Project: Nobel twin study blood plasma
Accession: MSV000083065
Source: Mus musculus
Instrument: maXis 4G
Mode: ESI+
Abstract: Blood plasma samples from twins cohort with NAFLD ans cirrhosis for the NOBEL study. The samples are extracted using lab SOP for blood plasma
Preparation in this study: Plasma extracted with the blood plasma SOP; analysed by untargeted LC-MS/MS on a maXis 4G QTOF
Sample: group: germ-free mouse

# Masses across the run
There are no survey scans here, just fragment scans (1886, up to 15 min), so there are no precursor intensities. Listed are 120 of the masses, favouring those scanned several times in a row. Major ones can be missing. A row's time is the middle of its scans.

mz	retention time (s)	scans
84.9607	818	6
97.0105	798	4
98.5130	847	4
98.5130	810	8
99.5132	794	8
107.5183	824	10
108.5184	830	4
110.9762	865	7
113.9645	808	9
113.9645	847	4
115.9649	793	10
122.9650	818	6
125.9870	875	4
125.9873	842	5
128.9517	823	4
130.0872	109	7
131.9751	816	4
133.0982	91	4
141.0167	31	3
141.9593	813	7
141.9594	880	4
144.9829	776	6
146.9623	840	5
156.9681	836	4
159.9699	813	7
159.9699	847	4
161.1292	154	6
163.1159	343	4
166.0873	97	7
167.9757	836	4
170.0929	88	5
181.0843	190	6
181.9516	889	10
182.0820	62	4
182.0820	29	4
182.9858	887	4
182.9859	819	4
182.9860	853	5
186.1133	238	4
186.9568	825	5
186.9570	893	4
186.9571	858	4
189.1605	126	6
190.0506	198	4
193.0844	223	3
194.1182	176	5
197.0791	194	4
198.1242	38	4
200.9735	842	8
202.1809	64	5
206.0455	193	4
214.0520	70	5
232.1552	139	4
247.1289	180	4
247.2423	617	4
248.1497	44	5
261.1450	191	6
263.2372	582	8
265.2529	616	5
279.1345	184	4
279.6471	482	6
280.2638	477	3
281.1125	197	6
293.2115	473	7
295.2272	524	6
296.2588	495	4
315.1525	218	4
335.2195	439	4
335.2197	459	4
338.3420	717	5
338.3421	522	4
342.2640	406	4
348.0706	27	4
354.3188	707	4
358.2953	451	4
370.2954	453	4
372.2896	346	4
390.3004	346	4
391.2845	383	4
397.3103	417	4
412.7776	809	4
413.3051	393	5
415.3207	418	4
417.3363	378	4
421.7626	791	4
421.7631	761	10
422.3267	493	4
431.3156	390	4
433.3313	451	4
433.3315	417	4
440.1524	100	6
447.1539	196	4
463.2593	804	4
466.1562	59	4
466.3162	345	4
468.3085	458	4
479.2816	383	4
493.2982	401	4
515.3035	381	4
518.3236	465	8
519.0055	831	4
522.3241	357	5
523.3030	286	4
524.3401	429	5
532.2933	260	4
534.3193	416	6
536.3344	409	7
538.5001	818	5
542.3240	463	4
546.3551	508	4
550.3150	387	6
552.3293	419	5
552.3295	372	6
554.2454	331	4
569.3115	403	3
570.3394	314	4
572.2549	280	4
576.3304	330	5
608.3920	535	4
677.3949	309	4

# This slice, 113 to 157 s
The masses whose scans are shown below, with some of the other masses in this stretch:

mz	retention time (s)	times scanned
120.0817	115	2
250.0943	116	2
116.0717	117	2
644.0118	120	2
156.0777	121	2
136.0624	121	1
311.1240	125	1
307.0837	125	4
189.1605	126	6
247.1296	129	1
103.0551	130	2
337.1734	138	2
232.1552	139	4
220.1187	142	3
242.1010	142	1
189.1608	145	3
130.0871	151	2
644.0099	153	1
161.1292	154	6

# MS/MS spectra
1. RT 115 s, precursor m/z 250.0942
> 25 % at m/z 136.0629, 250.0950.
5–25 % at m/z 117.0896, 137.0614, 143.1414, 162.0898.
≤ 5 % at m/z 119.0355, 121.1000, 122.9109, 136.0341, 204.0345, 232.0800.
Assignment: Likely formula C10H11N5O3 ([M+H]+, ion C10H12N5O3+). A better scan would help confirm this. Estimated probability 0.71.
Assigned peaks:
- m/z 250.0950 precursor
- m/z 136.0629 C5H6N5+

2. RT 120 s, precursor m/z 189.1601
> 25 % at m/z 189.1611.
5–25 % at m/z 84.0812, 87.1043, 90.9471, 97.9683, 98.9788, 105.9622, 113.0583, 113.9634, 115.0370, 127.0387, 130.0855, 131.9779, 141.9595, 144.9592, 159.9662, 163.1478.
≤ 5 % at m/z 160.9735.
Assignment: Ion formula C9H21N2O2+; adduct and structure open. A better scan would help confirm this.

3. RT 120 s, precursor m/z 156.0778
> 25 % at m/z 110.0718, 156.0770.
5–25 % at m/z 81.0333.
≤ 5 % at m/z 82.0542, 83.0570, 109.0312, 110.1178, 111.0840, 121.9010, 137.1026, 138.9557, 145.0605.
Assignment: Precursor loses CH2O2 to 110.0718. Fragments with one fitting formula: 110.0718 C5H8N3+. Formula: undetermined. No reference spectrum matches.

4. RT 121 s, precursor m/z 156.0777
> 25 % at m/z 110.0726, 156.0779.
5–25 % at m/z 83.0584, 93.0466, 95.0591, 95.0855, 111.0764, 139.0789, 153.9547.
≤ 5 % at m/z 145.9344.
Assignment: Precursor loses CH2O2 to 110.0726. Fragments with one fitting formula: 95.0855 C7H11+. Formula: undetermined. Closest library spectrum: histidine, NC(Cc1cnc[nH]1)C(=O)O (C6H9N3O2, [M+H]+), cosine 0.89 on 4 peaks; too weak to name it.

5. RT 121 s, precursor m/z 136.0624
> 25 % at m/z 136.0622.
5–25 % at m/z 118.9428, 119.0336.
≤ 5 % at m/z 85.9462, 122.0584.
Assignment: Ion formula probably C5H6N5+.

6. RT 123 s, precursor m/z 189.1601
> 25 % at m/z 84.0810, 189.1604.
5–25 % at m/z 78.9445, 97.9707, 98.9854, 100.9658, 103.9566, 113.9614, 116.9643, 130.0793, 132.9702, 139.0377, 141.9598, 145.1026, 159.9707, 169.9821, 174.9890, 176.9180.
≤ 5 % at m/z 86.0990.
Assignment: Ion formula probably C9H21N2O2+.

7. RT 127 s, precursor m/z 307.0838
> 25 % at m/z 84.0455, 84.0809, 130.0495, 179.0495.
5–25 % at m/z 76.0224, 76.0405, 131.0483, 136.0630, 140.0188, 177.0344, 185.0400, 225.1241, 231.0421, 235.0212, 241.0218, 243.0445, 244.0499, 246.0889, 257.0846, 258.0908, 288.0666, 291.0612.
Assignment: Fragments with one fitting formula: 84.0809 C5H10N+, 84.0455 C4H6NO+, 76.0405 C2H6NO2+. Formula: undetermined. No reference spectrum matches.

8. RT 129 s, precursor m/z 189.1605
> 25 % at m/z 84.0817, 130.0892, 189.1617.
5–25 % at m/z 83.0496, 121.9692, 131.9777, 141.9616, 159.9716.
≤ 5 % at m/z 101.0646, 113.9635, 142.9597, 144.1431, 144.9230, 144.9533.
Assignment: Ion formula C9H21N2O2+; adduct and structure open. A better scan would help confirm this.

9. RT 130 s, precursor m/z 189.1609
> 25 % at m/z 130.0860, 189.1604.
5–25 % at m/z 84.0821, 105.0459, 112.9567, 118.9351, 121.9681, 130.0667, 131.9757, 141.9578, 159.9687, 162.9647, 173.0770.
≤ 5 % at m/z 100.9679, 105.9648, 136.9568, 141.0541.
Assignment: Ion formula probably C9H21N2O2+. A better scan would help confirm this.

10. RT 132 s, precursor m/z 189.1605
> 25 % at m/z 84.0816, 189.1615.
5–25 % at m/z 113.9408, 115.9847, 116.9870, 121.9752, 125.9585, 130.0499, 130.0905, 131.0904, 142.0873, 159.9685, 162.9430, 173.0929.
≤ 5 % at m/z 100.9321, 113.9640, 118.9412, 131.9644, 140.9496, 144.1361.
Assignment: Ion formula C9H21N2O2+; adduct and structure open.

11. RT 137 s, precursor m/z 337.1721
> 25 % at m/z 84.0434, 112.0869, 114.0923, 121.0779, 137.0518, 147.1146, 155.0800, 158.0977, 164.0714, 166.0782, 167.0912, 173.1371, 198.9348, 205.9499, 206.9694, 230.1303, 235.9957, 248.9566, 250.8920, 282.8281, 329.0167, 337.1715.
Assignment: Fragments with one fitting formula: 158.0977 C11H12N+, 114.0923 C6H12NO+, 112.0869 C5H10N3+. Formula: undetermined. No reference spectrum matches.

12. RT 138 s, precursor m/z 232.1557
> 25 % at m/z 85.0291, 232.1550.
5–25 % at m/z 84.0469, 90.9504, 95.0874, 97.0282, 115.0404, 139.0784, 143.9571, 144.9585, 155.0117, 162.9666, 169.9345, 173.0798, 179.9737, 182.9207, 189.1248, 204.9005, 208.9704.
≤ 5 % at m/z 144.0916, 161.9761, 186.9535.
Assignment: Ion formula probably C11H22NO4+. A better scan would help confirm this.

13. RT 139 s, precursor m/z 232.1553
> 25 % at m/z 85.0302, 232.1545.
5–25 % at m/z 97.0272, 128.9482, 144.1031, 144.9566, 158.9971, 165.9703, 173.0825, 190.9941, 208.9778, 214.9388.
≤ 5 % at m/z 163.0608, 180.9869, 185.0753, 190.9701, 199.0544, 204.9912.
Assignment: Fragments are those of a acylcarnitine. Mass fits CAR 4:0, C11H21NO4, as [M+H]+.
Assigned peaks:
- m/z 232.1545 precursor
- m/z 173.0825 C8H13O4+
- m/z 144.1031 C7H14NO2+

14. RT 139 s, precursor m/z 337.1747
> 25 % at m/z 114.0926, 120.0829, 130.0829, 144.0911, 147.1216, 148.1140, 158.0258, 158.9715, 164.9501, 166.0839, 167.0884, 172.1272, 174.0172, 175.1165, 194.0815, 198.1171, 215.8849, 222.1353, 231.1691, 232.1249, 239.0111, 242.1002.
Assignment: Fragments with one fitting formula: 114.0926 C6H12NO+. Formula: undetermined. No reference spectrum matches.

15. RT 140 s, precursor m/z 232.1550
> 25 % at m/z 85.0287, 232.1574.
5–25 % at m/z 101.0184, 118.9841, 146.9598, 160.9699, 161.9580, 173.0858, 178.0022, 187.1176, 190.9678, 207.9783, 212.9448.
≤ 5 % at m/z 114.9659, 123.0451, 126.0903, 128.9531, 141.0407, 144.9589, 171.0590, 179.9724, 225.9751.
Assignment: Fragments with one fitting formula: 85.0287 C4H5O2+. Formula: undetermined. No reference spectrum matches.

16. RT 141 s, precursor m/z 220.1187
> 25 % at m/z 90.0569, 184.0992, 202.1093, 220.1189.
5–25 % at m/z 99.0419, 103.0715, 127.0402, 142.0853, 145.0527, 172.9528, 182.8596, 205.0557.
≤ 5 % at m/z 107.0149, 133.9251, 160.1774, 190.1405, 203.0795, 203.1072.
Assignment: Ion formula C9H18NO5+; adduct and structure open. A better scan would help confirm this.

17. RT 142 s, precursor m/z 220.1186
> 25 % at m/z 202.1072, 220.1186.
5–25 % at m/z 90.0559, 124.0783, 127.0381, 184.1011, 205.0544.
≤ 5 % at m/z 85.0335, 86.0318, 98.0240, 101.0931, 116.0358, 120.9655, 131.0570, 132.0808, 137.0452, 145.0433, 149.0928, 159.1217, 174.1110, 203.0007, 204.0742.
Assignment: Ion formula C9H18NO5+; adduct and structure open. A better scan would help confirm this.

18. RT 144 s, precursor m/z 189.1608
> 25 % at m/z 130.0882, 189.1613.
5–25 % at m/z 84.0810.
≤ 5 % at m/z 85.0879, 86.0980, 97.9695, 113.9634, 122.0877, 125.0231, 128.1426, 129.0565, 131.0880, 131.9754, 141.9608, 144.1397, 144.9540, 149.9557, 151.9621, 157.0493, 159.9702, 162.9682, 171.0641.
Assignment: Ion formula probably C9H21N2O2+. A better scan would help confirm this.

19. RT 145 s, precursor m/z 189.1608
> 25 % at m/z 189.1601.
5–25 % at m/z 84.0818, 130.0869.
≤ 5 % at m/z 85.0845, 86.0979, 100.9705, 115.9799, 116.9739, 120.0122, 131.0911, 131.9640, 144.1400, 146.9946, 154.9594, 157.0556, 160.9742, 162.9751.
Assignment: Ion formula probably C9H21N2O2+. A better scan would help confirm this. Estimated probability 0.68.
Assigned peaks:
- m/z 189.1601 precursor
- m/z 144.1400 C8H18NO+
- m/z 130.0869 C6H12NO2+
- m/z 86.0979 C5H12N+
- m/z 84.0818 C5H10N+

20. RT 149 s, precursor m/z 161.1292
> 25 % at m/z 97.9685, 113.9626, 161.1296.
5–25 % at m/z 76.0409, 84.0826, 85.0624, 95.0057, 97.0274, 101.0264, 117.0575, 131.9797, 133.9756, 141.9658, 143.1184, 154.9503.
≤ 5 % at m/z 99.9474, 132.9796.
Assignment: Ion formula probably C7H17N2O2+. A better scan would help confirm this. Some main peaks are unassigned, so the spectrum may be mixed.

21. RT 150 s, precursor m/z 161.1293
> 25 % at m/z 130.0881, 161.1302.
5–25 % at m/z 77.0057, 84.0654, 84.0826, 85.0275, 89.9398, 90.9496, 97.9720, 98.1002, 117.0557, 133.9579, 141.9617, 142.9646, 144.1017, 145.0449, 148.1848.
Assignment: Ion formula C7H17N2O2+; adduct and structure open. A better scan would help confirm this. Some main peaks are unassigned, so the spectrum may be mixed.

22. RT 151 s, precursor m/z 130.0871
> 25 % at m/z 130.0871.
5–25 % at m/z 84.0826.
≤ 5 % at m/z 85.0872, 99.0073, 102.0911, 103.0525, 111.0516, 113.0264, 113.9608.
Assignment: Ion formula C6H12NO2+; adduct and structure open. Possibly formed in the source.

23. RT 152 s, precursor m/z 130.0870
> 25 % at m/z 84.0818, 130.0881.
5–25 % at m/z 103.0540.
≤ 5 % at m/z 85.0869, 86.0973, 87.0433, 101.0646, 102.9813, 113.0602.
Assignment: Ion formula C6H12NO2+; adduct and structure open. Possibly formed in the source. Estimated probability 0.90.
Assigned peaks:
- m/z 130.0881 precursor
- m/z 113.0602 C6H9O2+
- m/z 86.0973 C5H12N+
- m/z 84.0818 C5H10N+

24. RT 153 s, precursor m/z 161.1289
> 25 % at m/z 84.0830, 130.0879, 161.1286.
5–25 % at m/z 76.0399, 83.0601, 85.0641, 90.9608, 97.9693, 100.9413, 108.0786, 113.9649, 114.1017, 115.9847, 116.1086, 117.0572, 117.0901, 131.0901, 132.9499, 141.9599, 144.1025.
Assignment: Ion formula C7H17N2O2+; adduct and structure open.

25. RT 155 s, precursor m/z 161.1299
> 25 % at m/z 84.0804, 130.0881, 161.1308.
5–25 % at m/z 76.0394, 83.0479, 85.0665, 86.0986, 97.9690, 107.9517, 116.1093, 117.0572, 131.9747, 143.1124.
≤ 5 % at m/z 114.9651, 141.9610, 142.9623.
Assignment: Precursor loses CH5N to 130.0881, CH3NO to 116.1093, C2H5NO2 to 86.0986. Fragments with one fitting formula: 84.0804 C5H10N+, 76.0394 C2H6NO2+. Formula: undetermined. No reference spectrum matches.

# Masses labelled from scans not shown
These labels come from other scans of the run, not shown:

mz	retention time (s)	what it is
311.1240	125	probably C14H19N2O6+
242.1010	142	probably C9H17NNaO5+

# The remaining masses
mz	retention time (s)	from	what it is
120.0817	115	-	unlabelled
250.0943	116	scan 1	probably C10H11N5O3 [M+H]+
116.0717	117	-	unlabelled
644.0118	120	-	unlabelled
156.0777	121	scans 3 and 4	unlabelled
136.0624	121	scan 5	tentatively C5H6N5+
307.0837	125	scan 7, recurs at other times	unlabelled (perhaps background, or a peak's tail)
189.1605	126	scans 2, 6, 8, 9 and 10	probably C9H21N2O2+
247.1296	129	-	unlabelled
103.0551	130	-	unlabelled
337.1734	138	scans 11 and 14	unlabelled
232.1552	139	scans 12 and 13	CAR 4:0, C11H21NO4 [M+H]+
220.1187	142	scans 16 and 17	probably C9H18NO5+
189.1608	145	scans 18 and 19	tentatively C9H21N2O2+
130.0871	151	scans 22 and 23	probably C6H12NO2+
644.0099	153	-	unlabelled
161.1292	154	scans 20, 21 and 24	tentatively C7H17N2O2+ (the spectrum may be mixed)